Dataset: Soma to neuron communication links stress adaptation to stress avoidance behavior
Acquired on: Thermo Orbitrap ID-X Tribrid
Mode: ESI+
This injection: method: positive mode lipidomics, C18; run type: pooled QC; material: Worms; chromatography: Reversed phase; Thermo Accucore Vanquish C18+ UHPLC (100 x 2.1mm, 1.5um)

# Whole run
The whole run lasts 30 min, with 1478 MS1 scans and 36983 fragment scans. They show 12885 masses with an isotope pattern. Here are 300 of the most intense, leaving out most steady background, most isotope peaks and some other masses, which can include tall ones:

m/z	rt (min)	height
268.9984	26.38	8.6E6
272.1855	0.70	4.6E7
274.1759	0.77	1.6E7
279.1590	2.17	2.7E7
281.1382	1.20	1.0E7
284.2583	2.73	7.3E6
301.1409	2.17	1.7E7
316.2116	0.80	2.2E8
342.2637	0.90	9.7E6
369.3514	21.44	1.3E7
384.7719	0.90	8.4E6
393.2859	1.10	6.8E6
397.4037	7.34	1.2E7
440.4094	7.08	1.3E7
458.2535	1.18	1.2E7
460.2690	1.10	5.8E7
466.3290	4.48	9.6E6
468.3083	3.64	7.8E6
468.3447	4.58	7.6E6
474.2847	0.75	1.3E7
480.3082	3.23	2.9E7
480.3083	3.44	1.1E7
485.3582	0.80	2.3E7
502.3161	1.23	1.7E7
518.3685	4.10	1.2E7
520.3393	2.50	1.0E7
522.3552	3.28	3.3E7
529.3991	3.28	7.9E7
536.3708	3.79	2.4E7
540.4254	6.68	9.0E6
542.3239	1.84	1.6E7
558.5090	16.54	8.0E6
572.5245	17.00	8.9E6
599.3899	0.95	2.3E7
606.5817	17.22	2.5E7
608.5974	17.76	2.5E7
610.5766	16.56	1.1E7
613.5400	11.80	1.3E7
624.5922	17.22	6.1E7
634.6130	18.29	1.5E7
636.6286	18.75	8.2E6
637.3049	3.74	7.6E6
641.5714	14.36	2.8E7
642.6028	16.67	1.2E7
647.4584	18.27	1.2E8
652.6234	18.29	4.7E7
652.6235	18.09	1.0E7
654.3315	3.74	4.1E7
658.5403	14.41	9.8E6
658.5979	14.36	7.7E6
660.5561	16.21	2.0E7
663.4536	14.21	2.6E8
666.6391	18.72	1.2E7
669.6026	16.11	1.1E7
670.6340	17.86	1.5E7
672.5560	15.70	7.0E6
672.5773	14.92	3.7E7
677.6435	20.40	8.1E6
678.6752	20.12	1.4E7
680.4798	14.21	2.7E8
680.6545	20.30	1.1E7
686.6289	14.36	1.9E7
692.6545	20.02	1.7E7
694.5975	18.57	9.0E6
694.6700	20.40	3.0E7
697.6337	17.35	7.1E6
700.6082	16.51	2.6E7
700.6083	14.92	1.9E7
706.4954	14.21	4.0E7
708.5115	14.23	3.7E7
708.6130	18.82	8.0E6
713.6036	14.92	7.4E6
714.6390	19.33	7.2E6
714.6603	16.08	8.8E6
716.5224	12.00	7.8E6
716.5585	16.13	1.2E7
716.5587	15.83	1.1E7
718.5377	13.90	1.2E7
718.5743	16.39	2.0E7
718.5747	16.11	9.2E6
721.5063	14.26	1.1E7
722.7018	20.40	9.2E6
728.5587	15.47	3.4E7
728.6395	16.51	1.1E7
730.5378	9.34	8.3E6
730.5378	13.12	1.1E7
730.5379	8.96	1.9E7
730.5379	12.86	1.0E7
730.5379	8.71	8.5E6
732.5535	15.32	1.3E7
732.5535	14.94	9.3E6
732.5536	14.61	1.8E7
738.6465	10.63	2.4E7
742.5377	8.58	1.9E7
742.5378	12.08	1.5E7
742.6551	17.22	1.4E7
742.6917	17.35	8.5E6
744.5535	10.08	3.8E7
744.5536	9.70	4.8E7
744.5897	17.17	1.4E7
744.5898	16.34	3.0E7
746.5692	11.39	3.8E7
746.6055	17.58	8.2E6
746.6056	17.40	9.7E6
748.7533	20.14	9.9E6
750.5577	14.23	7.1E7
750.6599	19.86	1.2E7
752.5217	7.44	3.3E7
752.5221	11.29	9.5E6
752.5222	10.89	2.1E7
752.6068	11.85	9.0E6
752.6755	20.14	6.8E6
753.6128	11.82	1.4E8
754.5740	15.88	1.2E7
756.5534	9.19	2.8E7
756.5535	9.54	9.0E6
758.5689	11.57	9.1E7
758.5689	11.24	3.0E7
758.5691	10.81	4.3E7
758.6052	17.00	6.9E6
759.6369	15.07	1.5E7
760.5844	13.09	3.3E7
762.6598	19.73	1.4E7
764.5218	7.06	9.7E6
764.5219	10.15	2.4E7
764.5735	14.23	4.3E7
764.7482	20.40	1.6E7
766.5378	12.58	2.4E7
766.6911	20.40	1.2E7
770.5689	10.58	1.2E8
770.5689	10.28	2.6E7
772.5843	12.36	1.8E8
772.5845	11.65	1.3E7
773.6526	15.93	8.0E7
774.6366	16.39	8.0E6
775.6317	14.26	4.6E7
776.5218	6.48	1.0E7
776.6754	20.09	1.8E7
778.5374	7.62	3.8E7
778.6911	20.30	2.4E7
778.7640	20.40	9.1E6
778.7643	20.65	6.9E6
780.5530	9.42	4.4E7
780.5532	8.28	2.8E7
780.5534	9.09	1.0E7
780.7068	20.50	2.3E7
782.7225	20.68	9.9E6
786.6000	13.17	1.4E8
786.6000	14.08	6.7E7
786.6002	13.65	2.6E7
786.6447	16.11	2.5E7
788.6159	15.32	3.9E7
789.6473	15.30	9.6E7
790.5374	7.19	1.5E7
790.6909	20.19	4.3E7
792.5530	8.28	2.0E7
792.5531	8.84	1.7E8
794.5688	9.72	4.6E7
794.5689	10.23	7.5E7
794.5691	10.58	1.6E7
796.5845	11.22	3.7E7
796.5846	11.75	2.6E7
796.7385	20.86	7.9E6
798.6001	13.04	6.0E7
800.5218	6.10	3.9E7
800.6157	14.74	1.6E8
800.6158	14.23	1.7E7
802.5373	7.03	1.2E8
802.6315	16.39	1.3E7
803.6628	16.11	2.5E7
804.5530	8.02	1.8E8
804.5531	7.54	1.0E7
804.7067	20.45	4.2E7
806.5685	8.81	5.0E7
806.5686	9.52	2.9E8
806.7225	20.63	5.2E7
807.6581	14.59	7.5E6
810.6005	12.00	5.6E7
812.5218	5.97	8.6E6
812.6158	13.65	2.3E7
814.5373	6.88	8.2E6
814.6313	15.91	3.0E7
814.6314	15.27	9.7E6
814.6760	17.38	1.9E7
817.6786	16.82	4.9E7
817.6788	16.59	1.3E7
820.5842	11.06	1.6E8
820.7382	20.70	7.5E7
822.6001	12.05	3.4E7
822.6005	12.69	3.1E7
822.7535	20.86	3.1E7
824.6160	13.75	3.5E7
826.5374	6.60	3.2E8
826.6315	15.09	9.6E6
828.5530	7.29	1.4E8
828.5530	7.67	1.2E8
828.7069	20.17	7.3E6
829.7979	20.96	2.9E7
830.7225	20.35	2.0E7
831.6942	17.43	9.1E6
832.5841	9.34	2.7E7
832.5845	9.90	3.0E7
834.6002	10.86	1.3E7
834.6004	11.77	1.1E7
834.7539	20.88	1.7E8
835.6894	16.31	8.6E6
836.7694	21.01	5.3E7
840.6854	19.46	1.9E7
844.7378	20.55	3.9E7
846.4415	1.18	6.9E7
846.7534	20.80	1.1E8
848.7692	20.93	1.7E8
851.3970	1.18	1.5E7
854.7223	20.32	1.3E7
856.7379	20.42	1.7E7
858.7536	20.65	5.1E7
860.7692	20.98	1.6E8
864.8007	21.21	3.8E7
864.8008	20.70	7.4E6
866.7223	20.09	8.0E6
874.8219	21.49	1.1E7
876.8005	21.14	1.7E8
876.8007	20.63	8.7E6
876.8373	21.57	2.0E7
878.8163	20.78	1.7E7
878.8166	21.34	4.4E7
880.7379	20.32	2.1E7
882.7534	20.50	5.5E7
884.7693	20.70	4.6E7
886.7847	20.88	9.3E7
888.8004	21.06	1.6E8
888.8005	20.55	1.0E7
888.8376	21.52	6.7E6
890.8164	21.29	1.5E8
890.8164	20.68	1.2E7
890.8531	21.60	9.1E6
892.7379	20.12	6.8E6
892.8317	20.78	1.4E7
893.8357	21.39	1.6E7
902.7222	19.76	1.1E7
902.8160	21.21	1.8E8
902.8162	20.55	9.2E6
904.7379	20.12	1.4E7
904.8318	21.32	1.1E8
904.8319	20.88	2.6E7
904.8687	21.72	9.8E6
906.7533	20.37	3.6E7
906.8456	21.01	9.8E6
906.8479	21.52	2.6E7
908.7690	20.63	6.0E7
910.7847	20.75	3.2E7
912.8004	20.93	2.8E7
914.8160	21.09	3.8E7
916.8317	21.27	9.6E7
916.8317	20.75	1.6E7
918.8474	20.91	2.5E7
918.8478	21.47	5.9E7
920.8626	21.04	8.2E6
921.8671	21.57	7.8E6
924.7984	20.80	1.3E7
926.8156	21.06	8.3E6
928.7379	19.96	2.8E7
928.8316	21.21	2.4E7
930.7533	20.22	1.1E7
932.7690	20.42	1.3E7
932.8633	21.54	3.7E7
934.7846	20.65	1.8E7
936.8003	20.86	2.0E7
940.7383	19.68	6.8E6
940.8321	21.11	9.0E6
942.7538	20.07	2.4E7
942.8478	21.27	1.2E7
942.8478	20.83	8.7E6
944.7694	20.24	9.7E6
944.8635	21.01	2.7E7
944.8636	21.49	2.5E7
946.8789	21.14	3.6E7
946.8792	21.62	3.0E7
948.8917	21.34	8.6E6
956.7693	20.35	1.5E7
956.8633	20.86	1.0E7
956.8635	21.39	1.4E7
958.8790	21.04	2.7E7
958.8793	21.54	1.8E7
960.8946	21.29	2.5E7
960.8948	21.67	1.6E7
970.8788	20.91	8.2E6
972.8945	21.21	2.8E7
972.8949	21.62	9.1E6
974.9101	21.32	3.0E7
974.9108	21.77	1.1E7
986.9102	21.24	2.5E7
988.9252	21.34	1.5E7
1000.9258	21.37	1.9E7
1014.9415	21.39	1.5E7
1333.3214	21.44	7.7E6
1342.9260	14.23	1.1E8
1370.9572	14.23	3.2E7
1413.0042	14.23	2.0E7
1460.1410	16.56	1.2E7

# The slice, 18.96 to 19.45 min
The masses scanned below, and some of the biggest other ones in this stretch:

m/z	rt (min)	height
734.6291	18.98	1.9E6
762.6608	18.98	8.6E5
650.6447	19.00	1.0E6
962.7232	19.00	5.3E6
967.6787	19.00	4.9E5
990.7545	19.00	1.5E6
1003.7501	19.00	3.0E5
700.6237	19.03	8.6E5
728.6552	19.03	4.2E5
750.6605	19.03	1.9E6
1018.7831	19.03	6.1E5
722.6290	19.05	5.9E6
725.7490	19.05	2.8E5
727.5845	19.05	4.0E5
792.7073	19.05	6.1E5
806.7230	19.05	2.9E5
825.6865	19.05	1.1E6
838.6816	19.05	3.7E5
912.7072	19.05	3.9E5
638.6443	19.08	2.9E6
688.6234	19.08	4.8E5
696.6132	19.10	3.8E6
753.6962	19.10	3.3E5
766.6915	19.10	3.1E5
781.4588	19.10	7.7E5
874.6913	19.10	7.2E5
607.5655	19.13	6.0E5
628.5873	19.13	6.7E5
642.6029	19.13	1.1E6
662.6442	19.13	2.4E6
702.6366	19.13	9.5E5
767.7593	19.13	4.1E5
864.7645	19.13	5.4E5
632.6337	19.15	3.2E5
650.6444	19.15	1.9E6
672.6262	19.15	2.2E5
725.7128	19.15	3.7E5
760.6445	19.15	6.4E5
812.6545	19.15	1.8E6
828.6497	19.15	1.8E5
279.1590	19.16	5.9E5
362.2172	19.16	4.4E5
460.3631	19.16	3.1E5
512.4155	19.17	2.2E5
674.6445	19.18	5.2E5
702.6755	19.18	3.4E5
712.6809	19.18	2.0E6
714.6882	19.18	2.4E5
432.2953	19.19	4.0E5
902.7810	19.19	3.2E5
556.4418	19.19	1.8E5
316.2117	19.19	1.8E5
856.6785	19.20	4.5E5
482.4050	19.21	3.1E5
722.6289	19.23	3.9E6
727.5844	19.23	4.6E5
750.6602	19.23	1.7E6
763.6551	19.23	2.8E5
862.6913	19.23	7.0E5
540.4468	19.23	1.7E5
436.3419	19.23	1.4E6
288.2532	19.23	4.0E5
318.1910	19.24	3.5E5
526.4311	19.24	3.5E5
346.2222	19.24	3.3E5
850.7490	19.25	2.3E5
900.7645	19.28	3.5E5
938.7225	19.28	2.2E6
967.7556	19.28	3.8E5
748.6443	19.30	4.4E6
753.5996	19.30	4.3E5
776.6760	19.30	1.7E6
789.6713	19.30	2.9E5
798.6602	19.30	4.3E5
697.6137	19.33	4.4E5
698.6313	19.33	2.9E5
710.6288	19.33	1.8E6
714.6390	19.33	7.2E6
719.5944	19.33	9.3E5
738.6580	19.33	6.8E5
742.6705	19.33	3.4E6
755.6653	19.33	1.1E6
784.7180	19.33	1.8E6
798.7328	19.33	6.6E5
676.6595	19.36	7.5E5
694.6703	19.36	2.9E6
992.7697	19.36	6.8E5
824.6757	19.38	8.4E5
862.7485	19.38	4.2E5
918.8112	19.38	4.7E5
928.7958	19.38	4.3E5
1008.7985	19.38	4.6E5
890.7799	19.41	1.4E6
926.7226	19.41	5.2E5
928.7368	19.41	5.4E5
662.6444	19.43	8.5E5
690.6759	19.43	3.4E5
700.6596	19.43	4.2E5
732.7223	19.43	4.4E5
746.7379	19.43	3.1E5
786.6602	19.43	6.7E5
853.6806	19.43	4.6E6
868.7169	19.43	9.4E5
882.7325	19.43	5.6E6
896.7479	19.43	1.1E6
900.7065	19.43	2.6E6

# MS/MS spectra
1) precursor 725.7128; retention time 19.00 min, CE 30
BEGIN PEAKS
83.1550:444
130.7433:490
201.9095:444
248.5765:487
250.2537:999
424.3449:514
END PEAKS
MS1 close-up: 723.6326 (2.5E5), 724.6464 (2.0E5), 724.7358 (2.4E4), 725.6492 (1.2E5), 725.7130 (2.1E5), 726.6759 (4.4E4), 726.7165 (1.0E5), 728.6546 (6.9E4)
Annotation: Tentative composition C45H93N2O4+. This scan alone may not settle the call. Much of the strong signal is not assigned to this ion.

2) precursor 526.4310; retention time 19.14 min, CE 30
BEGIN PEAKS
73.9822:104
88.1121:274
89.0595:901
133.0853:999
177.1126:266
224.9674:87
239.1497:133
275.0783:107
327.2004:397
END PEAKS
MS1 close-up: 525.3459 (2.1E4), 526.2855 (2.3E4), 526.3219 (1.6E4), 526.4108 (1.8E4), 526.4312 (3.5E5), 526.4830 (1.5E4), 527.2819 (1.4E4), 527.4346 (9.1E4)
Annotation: Ion formula C27H60NO8+; adduct and structure open. Estimated probability 0.99.
Annotated peaks: 327.2004: C14H31O8+

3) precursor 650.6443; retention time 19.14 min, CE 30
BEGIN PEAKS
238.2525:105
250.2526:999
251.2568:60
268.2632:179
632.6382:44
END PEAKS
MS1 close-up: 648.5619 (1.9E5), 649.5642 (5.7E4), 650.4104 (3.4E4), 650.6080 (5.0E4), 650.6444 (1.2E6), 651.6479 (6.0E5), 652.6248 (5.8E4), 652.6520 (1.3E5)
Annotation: Ion C42H84NO3+, likely [M+H]+ of C42H83NO3; structure open. Estimated probability 0.99.
Annotated peaks: 268.2632: C17H34NO+; 250.2526: C17H32N+; 238.2525: C16H32N+

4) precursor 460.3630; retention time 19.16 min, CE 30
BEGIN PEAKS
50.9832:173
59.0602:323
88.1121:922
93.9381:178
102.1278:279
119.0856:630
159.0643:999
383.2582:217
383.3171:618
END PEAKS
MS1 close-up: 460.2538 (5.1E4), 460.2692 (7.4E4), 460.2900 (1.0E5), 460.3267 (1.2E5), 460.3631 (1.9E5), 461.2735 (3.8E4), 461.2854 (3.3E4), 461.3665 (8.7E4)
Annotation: Ion formula C25H50NO6+; adduct and structure open. Estimated probability 0.96.
Annotated peaks: 159.0643: C7H11O4+; 119.0856: C9H11+

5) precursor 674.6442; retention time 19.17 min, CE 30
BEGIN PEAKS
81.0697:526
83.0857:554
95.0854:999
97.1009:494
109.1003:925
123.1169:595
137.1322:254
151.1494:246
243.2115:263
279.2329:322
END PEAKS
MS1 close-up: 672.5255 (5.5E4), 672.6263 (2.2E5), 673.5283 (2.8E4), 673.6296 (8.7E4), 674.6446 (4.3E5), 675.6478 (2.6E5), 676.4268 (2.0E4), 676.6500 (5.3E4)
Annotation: Ion formula C44H84NO3+; adduct and structure open. Estimated probability 0.97.
Annotated peaks: 137.1322: C10H17+; 123.1169: C9H15+; 109.1003: C8H13+; 97.1009: C7H13+; 95.0854: C7H11+; 83.0857: C6H11+; 81.0697: C6H9+

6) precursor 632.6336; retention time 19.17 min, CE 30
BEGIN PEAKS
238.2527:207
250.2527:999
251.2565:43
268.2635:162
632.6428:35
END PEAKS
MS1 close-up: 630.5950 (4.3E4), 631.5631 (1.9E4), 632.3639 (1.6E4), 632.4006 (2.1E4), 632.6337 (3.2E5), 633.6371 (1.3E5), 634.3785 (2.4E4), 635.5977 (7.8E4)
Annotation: Appears at about the same time as scan 3, and the two masses fit one molecule, C42H83NO3, as [M+H]+ there and [M+H-H2O]+ here. So this ion is probably C42H82NO2+.
Annotated peaks: 268.2635: C17H34NO+; 250.2527: C17H32N+; 238.2527: C16H32N+

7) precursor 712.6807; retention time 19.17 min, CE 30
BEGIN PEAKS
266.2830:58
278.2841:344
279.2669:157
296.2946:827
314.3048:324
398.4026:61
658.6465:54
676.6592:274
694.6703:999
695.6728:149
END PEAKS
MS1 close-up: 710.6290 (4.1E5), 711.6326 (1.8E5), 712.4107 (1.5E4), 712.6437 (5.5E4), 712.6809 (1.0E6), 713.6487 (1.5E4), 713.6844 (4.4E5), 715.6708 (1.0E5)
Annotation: Ion C44H90NO5+, likely [M+H]+ of C44H89NO5; structure open. Estimated probability 0.99. Likely class: Sphingolipids.
Annotated peaks: 694.6703: C44H88NO4+; 676.6592: C44H86NO3+; 658.6465: C44H84NO2+; 314.3048: C19H40NO2+; 296.2946: C19H38NO+; 279.2669: C19H35O+; 278.2841: C19H36N+; 266.2830: C18H36N+

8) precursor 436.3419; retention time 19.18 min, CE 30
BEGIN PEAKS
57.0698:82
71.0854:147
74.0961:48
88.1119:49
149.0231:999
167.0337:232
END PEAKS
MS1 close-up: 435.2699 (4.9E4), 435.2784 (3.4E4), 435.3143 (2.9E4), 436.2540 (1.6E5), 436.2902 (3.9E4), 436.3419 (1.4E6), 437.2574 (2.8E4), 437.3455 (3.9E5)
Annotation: Ion C26H46NO4+, likely [M+NH4]+ of C26H42O4; structure open. Estimated probability 0.97.
Annotated peaks: 167.0337: C8H7O4+; 149.0231: C8H5O3+; 71.0854: C5H11+; 57.0698: C4H9+

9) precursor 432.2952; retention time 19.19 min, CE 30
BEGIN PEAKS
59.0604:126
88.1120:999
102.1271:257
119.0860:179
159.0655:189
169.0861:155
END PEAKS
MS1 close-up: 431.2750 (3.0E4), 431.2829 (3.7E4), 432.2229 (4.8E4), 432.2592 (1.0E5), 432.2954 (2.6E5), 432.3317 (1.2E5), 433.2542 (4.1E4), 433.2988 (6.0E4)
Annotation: Tentative composition C22H42NO7+. Estimated probability 0.72. The spectrum may be mixed.
Annotated peaks: 169.0861: C9H13O3+; 159.0655: C7H11O4+; 119.0860: C9H11+; 102.1271: C6H16N+; 88.1120: C5H14N+
Candidates for C22H38O7 [M+NH4]+, with the chance of each: 0.14 Ascorbyl palmitate, CCCCCCCCCCCCCCCC(=O)OCC(O)C1OC(=O)C(O)=C1O; 0.86 something else

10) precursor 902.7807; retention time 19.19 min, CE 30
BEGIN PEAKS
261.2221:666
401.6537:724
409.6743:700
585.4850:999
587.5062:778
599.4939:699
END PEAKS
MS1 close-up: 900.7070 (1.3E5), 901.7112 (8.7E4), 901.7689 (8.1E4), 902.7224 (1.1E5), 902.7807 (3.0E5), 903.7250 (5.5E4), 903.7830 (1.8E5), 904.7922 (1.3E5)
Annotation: Ion formula C56H104NO7+; adduct and structure open. This scan alone may not settle the call.

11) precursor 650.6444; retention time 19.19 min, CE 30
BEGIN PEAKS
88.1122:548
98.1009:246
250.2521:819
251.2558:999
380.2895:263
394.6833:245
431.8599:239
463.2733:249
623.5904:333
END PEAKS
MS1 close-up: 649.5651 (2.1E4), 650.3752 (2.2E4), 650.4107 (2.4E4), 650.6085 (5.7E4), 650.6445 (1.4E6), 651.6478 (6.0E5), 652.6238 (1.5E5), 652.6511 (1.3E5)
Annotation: Ion formula C42H84NO3+; adduct and structure open. This scan alone may not settle the call. Much of the strong signal is not assigned to this ion.

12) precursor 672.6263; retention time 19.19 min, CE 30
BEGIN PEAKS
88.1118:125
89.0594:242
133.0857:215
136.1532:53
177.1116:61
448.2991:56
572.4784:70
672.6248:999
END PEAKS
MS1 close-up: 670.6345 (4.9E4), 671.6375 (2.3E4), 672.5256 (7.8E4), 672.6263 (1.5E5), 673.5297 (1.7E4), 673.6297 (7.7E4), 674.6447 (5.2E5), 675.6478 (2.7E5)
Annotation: Elutes with scan 3, and the two masses fit one molecule, C42H83NO3, as [M+H]+ there and [M+Na]+ here. [M+Na]+ of Cer 42:1;O2, C42H83NO3. This ion alone may not settle the call. Estimated probability 0.90.
Annotated peaks: 672.6248: C42H83NNaO3+ (precursor); 88.1118: C5H14N+

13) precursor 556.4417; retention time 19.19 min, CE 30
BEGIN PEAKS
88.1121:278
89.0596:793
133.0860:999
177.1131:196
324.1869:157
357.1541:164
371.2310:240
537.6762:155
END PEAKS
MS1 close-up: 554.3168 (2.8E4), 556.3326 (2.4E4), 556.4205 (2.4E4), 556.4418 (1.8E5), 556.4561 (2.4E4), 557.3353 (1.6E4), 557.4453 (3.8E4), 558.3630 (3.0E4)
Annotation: Ion formula C28H62NO9+; adduct and structure open. Estimated probability 1.00. Likely class: Organooxygen compounds.
Annotated peaks: 133.0860: C6H13O3+; 89.0596: C4H9O2+

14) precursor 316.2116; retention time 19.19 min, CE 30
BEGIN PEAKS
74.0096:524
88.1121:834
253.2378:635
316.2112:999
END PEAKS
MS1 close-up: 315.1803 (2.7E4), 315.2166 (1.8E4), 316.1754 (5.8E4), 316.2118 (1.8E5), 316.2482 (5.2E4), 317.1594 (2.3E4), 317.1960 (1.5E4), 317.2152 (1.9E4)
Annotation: Tentative composition C16H30NO5+. This scan alone may not settle the call.

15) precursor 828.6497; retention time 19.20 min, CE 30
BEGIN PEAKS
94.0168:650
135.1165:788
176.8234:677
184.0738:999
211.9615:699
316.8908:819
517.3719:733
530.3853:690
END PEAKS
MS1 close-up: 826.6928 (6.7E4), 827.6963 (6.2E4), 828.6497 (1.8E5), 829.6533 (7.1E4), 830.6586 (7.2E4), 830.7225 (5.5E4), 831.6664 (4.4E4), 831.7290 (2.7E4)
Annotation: Precursor ion composition C47H91NO8P+; no structure assigned.
Annotated peaks: 184.0738: C5H15NO4P+; 135.1165: C10H15+

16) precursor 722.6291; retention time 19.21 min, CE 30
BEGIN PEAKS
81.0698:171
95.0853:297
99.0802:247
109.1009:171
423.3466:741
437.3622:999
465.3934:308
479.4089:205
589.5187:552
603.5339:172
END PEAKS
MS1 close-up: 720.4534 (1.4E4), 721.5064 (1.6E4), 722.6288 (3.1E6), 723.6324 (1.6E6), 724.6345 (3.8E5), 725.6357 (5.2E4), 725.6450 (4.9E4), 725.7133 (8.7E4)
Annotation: triacylglycerol; TG 41:2; C44H80O6; [M+NH4]+.
Annotated peaks: 603.5339: C39H71O4+; 589.5187: C38H69O4+; 479.4089: C30H55O4+; 465.3934: C29H53O4+; 437.3622: C27H49O4+; 423.3466: C26H47O4+; 109.1009: C8H13+; 99.0802: C6H11O+; 95.0853: C7H11+; 81.0698: C6H9+

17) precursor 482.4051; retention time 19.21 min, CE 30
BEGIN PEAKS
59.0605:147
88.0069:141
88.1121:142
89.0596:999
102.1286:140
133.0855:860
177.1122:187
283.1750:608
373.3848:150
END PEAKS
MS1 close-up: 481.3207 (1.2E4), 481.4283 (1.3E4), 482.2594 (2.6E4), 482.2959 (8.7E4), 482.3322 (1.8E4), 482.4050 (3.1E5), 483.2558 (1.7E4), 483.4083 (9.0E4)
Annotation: Ion C25H56NO7+, likely [M+NH4]+ of C25H52O7; structure open. Estimated probability 0.92.
Annotated peaks: 283.1750: C12H27O7+
Candidates for C25H52O7 [M+NH4]+, with the chance of each: 0.28 CCCCCCCCCCCCCOCCOCCOCCOCCOCCOCCO; 0.06 CCCCCCCCCCCC(C)OCCOCCOCCOCCOCCOCCO (in silico); 0.66 something else

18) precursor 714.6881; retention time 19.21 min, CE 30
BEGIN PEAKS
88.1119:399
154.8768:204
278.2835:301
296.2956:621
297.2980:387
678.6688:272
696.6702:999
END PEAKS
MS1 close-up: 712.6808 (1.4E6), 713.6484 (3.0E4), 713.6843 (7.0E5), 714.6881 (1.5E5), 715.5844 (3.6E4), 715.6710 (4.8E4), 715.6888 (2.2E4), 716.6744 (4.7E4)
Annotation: Tentative composition C44H90NO5+. What was isolated is the M+2 isotope of that ion.

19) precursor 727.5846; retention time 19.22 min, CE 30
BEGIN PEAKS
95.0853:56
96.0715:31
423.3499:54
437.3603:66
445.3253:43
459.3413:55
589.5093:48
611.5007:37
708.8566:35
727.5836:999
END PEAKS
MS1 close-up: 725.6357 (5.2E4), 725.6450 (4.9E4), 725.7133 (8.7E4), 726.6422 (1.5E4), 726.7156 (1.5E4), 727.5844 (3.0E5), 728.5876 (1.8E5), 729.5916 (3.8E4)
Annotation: Appears at about the same time as scan 16, and together they fit one molecule, C44H80O6, as [M+NH4]+ there and [M+Na]+ here. The ion is then C44H80NaO6+.

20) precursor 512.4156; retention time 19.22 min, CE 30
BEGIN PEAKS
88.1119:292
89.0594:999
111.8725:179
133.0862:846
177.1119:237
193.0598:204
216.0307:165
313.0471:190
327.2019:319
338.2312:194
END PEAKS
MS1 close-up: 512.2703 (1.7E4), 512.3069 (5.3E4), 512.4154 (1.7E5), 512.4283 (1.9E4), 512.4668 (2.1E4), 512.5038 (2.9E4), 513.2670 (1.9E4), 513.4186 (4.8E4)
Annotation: Ion formula C26H58NO8+; adduct and structure open. Estimated probability 0.99.
Annotated peaks: 177.1119: C8H17O4+; 133.0862: C6H13O3+; 89.0594: C4H9O2+

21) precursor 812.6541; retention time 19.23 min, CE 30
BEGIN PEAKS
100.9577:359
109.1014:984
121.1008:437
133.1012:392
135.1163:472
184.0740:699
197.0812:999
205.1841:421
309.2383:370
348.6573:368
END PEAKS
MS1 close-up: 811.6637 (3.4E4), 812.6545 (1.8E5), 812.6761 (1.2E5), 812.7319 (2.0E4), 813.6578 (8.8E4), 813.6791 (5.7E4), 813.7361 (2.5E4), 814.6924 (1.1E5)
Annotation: Level 4: C47H91NO7P+.
Annotated peaks: 197.0812: C10H13O4+; 135.1163: C10H15+; 133.1012: C10H13+; 121.1008: C9H13+; 109.1014: C8H13+

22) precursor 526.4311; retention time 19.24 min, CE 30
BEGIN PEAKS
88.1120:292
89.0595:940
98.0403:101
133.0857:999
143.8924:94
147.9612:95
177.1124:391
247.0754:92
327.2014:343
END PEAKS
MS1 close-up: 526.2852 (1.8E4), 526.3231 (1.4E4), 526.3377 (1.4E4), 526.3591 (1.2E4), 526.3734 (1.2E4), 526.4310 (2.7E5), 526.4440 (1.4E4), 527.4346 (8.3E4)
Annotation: Ion formula C27H60NO8+; adduct and structure open. Estimated probability 0.99. Likely class: Organooxygen compounds.
Annotated peaks: 327.2014: C14H31O8+

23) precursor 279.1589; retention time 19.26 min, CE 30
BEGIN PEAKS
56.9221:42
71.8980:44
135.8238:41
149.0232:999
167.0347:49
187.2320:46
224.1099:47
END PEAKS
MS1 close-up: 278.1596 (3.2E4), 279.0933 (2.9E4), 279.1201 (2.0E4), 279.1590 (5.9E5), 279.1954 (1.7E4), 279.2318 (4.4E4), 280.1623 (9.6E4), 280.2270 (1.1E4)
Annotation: Ion C16H23O4+, likely [M+H]+ of C16H22O4; structure open. Estimated probability 0.95.
Annotated peaks: 149.0232: C8H5O3+
Candidates for C16H22O4 [M+H]+, with the chance of each: 0.15 Dibutyl phthalate, CCCCOC(=O)c1ccccc1C(=O)OCCCC; 0.06 Diisobutyl phthalate, CC(C)COC(=O)c1ccccc1C(=O)OCC(C)C; 0.03 Octyl hydrogen phthalate, CCCCCCCCOC(=O)c1ccccc1C(=O)O; 0.76 something else

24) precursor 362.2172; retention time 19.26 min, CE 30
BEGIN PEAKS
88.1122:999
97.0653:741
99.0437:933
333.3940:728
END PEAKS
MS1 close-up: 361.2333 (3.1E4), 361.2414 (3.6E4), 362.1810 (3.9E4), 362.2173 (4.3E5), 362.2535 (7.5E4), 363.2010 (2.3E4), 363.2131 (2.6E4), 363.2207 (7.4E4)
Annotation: Ion formula C17H32NO7+; adduct and structure open. Estimated probability 0.90.
Annotated peaks: 99.0437: C5H7O2+; 97.0653: C6H9O+

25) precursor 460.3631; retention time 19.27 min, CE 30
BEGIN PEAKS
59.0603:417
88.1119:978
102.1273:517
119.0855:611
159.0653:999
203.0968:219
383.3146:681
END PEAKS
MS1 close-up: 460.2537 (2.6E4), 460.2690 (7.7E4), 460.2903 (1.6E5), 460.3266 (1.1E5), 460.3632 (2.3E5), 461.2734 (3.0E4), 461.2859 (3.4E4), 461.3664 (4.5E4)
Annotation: Ion formula C25H50NO6+; adduct and structure open. Estimated probability 0.96.
Annotated peaks: 383.3146: C23H43O4+; 159.0653: C7H11O4+; 119.0855: C9H11+

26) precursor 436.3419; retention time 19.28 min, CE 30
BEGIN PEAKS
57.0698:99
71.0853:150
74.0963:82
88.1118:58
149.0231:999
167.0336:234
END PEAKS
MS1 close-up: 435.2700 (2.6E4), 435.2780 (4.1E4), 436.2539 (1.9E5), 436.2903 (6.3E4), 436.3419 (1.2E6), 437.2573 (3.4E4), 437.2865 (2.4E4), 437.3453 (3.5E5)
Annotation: Ion C26H46NO4+, likely [M+NH4]+ of C26H42O4; structure open. Estimated probability 0.97.
Annotated peaks: 167.0336: C8H7O4+; 149.0231: C8H5O3+; 71.0853: C5H11+; 57.0698: C4H9+

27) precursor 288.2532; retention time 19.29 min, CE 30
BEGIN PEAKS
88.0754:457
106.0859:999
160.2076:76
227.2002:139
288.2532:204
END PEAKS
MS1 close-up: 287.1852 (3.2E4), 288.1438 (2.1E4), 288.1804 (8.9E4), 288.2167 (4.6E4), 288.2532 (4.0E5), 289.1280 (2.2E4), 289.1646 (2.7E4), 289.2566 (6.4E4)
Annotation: [M+H]+ of C16H33NO3: Lauryl diethanolamide, CCCCCCCCCCCC(=O)N(CCO)CCO, or an isomer much like it. Estimated probability 0.99.
Annotated peaks: 288.2532: C16H34NO3+ (precursor); 227.2002: C14H27O2+; 106.0859: C4H12NO2+; 88.0754: C4H10NO+
Candidates for C16H33NO3 [M+H]+, with the chance of each: 0.16 Lauryl diethanolamide, CCCCCCCCCCCC(=O)N(CCO)CCO; 0.84 something else

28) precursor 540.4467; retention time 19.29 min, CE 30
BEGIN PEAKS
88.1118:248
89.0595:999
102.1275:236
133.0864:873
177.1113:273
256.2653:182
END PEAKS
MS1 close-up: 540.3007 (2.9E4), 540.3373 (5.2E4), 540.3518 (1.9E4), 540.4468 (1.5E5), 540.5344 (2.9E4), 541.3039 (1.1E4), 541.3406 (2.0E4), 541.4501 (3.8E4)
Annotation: Ion formula C28H62NO8+; adduct and structure open. Estimated probability 0.99.

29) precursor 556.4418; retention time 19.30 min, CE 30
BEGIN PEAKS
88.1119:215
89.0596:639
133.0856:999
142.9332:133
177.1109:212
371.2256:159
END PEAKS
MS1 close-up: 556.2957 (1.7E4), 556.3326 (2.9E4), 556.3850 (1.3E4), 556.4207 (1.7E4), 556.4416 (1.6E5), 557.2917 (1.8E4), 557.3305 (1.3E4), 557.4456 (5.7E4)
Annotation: Ion formula C28H62NO9+; adduct and structure open. Estimated probability 1.00. Likely class: Organooxygen compounds.
Annotated peaks: 177.1109: C8H17O4+; 133.0856: C6H13O3+; 89.0596: C4H9O2+

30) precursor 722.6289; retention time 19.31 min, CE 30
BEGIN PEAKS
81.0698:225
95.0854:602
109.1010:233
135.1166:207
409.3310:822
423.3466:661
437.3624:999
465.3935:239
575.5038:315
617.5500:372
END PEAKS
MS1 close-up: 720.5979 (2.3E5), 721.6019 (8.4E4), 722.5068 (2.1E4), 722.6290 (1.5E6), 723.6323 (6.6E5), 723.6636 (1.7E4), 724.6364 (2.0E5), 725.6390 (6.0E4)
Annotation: Lipid: TG 41:2 (C44H80O6, [M+NH4]+). Only the total of carbons and double bonds is known.
Annotated peaks: 617.5500: C40H73O4+; 575.5038: C37H67O4+; 465.3935: C29H53O4+; 437.3624: C27H49O4+; 423.3466: C26H47O4+; 409.3310: C25H45O4+; 135.1166: C10H15+; 109.1010: C8H13+; 95.0854: C7H11+; 81.0698: C6H9+

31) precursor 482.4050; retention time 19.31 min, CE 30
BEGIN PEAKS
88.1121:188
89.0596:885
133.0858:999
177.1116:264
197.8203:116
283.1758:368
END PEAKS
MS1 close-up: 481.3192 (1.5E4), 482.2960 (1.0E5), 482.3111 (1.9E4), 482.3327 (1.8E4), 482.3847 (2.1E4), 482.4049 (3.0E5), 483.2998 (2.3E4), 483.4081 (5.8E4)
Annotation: Ion C25H56NO7+, likely [M+NH4]+ of C25H52O7; structure open. Estimated probability 0.93.
Candidates for C25H52O7 [M+NH4]+, with the chance of each: 0.28 CCCCCCCCCCCCCOCCOCCOCCOCCOCCOCCO; 0.06 CCCCCCCCCCCC(C)OCCOCCOCCOCCOCCOCCO (in silico); 0.66 something else

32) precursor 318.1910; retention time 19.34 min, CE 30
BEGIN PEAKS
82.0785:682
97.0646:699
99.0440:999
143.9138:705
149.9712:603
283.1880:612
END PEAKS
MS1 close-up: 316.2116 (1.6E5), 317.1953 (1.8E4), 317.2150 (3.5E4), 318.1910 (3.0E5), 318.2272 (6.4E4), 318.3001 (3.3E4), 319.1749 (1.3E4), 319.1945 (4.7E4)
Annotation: Tentative composition C15H28NO6+. This scan alone may not settle the call. Estimated probability 0.83.
Annotated peaks: 99.0440: C5H7O2+; 97.0646: C6H9O+

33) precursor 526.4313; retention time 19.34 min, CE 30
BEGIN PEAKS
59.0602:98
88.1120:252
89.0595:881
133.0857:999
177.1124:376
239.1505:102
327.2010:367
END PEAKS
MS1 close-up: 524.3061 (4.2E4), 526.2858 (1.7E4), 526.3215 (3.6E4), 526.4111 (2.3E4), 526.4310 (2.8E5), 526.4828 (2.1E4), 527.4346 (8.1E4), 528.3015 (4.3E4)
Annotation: Ion formula C27H60NO8+; adduct and structure open. Estimated probability 0.99. Likely class: Organooxygen compounds.
Annotated peaks: 327.2010: C14H31O8+; 239.1505: C13H21NO3+•

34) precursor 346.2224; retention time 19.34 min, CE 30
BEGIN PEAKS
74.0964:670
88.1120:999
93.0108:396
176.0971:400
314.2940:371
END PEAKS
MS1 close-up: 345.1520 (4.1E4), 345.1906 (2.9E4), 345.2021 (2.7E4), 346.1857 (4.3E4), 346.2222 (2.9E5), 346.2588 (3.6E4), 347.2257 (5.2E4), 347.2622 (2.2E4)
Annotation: Tentative composition C17H32NO6+. This scan alone may not settle the call. Estimated probability 0.88.
Annotated peaks: 88.1120: C5H14N+; 74.0964: C4H12N+
Candidates for C17H28O6 [M+NH4]+, with the chance of each: 0.21 CCCCCCCCCCC(C(=O)O)C1(C(=O)O)CCC(=O)O1; 0.79 something else

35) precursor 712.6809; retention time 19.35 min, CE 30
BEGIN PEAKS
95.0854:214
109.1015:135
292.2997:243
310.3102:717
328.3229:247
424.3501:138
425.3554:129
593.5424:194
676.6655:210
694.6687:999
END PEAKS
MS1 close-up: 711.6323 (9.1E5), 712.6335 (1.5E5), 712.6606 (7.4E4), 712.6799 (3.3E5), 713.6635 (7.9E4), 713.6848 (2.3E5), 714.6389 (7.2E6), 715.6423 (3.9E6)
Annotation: Ion C44H90NO5+, likely [M+H]+ of C44H89NO5; structure open. Estimated probability 0.94.
Annotated peaks: 694.6687: C44H88NO4+; 310.3102: C20H40NO+; 292.2997: C20H38N+; 109.1015: C8H13+; 95.0854: C7H11+

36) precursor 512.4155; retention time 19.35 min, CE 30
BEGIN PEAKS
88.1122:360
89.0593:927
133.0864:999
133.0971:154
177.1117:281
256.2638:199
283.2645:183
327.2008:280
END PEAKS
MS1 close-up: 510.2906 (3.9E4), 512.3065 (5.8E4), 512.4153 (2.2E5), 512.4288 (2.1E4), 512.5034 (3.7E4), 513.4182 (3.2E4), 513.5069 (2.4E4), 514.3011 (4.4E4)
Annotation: Ion formula C26H58NO8+; adduct and structure open. Estimated probability 0.99.
Annotated peaks: 327.2008: C14H31O8+; 256.2638: C16H34NO+; 177.1117: C8H17O4+; 133.0864: C6H13O3+; 89.0593: C4H9O2+

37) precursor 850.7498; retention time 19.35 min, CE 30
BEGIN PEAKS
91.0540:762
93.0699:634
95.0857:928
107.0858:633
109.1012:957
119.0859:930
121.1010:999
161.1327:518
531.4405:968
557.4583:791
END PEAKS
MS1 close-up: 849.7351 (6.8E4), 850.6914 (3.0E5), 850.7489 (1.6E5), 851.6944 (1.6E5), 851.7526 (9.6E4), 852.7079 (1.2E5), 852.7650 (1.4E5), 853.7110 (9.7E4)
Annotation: Tentative composition C52H100NO7+. This ion alone may not settle the call. Estimated probability 0.51. The spectrum may be mixed.
Annotated peaks: 161.1327: C12H17+; 121.1010: C9H13+; 119.0859: C9H11+; 109.1012: C8H13+; 107.0858: C8H11+; 95.0857: C7H11+; 93.0699: C7H9+; 91.0540: C7H7+

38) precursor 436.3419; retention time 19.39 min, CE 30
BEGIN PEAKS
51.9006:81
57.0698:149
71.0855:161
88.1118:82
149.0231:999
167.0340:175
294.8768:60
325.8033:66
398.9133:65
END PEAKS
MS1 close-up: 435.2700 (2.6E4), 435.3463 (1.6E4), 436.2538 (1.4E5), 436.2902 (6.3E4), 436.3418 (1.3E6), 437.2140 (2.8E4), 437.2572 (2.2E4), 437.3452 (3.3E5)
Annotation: Ion C26H46NO4+, likely [M+NH4]+ of C26H42O4; structure open. Estimated probability 0.91. Likely class: Benzene and substituted derivatives.
Annotated peaks: 167.0340: C8H7O4+; 149.0231: C8H5O3+; 71.0855: C5H11+; 57.0698: C4H9+
Candidates for C26H42O4 [M+NH4]+, with the chance of each: 0.11 Dinonyl phthalate, CCCCCCCCCOC(=O)c1ccccc1C(=O)OCCCCCCCCC; 0.05 Octyl decyl phthalate, CCCCCCCCCCOC(=O)c1ccccc1C(=O)OCCCCCCCC; 0.04 1-O-heptyl 2-O-undecyl benzene-1,2-dicarboxylate, CCCCCCCCCCCOC(=O)c1ccccc1C(=O)OCCCCCCC; 0.03 bis(2-ethylheptyl) benzene-1,2-dicarboxylate, CCCCCC(CC)COC(=O)c1ccccc1C(=O)OCC(CC)CCCCC; 0.77 something else

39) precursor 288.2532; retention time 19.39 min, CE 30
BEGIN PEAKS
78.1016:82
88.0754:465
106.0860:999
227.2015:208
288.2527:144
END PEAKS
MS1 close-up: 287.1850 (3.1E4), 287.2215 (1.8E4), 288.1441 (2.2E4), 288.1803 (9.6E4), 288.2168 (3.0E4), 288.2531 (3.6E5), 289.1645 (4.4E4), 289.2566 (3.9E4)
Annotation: [M+H]+ of C16H33NO3: Lauryl diethanolamide, CCCCCCCCCCCC(=O)N(CCO)CCO, or an isomer much like it. Estimated probability 0.99. Likely class: Fatty Acyls.
Annotated peaks: 288.2527: C16H34NO3+ (precursor); 106.0860: C4H12NO2+; 88.0754: C4H10NO+
Candidates for C16H33NO3 [M+H]+, with the chance of each: 0.16 Lauryl diethanolamide, CCCCCCCCCCCC(=O)N(CCO)CCO; 0.84 something else

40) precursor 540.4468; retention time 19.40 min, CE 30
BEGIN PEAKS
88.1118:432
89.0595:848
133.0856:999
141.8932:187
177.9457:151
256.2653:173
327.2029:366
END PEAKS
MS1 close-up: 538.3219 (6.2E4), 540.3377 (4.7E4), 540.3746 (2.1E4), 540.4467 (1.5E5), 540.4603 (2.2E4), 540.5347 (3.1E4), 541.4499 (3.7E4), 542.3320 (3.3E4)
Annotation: Ion formula C28H62NO8+; adduct and structure open. Estimated probability 0.98. Likely class: Organooxygen compounds.

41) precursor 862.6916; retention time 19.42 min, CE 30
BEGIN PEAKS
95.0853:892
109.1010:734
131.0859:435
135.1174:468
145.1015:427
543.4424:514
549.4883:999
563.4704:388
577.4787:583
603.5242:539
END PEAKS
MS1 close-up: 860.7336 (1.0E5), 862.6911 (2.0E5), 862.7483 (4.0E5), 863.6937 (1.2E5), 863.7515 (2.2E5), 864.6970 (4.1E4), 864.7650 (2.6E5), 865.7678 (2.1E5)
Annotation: Tentative composition C55H92NO6+. Estimated probability 0.70. The spectrum may be mixed.
Annotated peaks: 549.4883: C38H63NO+•; 543.4424: C38H57NO+•; 145.1015: C11H13+; 135.1174: C10H15+; 131.0859: C10H11+; 109.1010: C8H13+; 95.0853: C7H11+

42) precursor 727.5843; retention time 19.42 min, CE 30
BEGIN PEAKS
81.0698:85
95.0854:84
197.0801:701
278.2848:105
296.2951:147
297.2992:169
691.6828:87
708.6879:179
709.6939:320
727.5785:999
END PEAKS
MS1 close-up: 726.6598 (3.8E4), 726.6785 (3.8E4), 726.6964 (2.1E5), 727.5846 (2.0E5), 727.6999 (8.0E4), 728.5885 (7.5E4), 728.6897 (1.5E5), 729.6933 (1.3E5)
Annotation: This mass peaks at the same time as that of scan 16, and the two masses fit one molecule, C44H80O6, as [M+NH4]+ there and [M+Na]+ here. From this scan alone: Fragments with one fitting formula: 95.0854 C7H11+, 81.0698 C6H9+.

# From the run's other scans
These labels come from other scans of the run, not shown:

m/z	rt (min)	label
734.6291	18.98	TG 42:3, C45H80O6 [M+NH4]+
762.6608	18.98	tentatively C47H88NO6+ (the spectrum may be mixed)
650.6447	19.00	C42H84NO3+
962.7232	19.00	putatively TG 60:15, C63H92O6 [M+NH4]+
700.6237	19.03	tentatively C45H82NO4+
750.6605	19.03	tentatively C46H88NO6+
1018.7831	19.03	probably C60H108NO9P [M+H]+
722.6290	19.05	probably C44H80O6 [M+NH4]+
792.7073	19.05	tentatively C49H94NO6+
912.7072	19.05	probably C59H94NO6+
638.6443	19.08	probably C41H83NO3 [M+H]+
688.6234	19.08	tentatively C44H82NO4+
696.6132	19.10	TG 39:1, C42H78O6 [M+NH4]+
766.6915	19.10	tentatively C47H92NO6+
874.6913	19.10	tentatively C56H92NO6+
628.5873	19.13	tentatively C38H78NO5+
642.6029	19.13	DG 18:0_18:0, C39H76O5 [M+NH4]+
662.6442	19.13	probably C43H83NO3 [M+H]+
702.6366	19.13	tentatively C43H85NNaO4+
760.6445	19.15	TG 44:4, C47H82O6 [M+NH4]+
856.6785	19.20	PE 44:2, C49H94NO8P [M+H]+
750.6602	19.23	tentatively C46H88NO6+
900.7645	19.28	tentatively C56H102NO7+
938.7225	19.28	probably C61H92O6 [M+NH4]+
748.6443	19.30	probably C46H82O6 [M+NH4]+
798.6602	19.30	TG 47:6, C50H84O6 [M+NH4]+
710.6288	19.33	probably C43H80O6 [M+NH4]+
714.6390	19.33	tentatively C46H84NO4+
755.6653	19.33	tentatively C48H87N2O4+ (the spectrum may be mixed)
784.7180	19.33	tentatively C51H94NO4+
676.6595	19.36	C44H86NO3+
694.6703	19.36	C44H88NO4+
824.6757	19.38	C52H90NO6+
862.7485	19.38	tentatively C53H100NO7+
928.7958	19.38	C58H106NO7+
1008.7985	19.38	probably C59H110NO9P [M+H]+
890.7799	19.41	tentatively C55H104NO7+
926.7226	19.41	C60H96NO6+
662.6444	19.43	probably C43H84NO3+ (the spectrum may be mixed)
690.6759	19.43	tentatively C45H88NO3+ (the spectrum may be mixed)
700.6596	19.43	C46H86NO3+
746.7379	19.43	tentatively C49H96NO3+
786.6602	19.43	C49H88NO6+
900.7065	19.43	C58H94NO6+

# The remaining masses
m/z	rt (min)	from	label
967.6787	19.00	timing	probably [M+Na]+ of the molecule that gives 962.7232 (putatively TG 60:15)
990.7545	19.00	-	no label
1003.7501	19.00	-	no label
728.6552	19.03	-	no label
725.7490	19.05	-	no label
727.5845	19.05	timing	probably [M+Na]+ of the molecule that gives 722.6290 (C44H80O6)
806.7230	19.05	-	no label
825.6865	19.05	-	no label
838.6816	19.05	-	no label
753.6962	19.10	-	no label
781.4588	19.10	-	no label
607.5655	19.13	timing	probably [M+H-H2O]+ of the molecule that gives 642.6029 (DG 18:0_18:0)
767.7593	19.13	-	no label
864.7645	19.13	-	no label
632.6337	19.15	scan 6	C42H82NO2+
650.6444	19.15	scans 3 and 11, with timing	probably [M+H]+ of the molecule that gives 672.6262 (likely Cer 42:1;O2)
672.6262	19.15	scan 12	likely Cer 42:1;O2, C42H83NO3 [M+Na]+
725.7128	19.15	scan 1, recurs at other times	tentatively C45H93N2O4+ (the spectrum may be mixed) (perhaps background, or a peak's tail)
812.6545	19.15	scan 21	C47H91NO7P+
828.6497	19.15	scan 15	C47H91NO8P+
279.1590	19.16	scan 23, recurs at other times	probably C16H22O4 [M+H]+ (perhaps background, or a peak's tail)
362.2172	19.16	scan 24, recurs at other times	C17H32NO7+ (perhaps background, or a peak's tail)
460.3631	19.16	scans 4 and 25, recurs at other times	C25H50NO6+ (perhaps background, or a peak's tail)
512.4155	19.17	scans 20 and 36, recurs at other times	C26H58NO8+ (perhaps background, or a peak's tail)
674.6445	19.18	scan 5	C44H84NO3+
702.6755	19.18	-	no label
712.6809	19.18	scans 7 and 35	probably C44H89NO5 [M+H]+
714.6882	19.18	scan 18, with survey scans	probably an isotope peak of 712.6809
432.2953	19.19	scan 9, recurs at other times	tentatively C22H42NO7+ (the spectrum may be mixed) (perhaps background, or a peak's tail)
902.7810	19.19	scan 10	probably C56H104NO7+
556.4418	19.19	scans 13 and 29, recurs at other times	C28H62NO9+ (perhaps background, or a peak's tail)
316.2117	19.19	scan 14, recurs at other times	tentatively C16H30NO5+ (perhaps background, or a peak's tail)
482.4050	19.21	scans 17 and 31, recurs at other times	probably C25H52O7 [M+NH4]+ (perhaps background, or a peak's tail)
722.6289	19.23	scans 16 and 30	TG 41:2, C44H80O6 [M+NH4]+
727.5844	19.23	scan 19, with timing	probably [M+Na]+ of the molecule that gives 722.6289 (TG 41:2)
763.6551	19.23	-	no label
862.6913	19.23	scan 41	tentatively C55H92NO6+ (the spectrum may be mixed)
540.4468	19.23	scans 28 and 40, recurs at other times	C28H62NO8+ (perhaps background, or a peak's tail)
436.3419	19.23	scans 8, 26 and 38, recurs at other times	probably C26H42O4 [M+NH4]+ (perhaps background, or a peak's tail)
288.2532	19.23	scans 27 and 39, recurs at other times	Lauryl diethanolamide or an isomer, C16H33NO3 [M+H]+, usually a lab contaminant (perhaps background, or a peak's tail)
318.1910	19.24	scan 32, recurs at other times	tentatively C15H28NO6+ (perhaps background, or a peak's tail)
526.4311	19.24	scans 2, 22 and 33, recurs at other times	C27H60NO8+ (perhaps background, or a peak's tail)
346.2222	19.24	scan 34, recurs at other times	tentatively C17H32NO6+ (perhaps background, or a peak's tail)
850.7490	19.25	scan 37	tentatively C52H100NO7+ (the spectrum may be mixed)
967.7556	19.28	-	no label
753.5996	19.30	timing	probably [M+Na]+ of the molecule that gives 748.6443 (C46H82O6)
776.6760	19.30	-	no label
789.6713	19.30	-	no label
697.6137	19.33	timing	probably [M+H]+ of the molecule that gives 714.6390 (tentatively C46H80O4)
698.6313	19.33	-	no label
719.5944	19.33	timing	probably [M+Na]+ of the molecule that gives 714.6390 (tentatively C46H80O4)
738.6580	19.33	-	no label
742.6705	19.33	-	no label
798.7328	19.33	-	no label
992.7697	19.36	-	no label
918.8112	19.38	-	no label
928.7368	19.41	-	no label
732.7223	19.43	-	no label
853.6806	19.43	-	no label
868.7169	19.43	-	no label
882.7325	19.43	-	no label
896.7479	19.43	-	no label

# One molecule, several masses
- At 19.00 min, 2 masses probably come from one molecule, putatively TG 60:15 (C63H92O6): 962.7232 [M+NH4]+ and 967.6787 [M+Na]+.
- At 19.05 min, 2 masses probably come from one molecule, C44H80O6: 722.6290 [M+NH4]+ and 727.5845 [M+Na]+.
- At 19.13 min, 2 masses probably come from one molecule, DG 18:0_18:0 (C39H76O5): 642.6029 [M+NH4]+ and 607.5655 [M+H-H2O]+.
- At 19.15 min, 2 masses probably come from one molecule, likely Cer 42:1;O2 (C42H83NO3): 672.6262 [M+Na]+ and 650.6444 [M+H]+.
- At 19.23 min, 2 masses probably come from one molecule, TG 41:2 (C44H80O6): 722.6289 [M+NH4]+ and 727.5844 [M+Na]+.
- At 19.30 min, 2 masses probably come from one molecule, C46H82O6: 748.6443 [M+NH4]+ and 753.5996 [M+Na]+.
- At 19.33 min, 3 masses probably come from one molecule, C46H80O4: 714.6390 [M+NH4]+, 697.6137 [M+H]+ and 719.5944 [M+Na]+.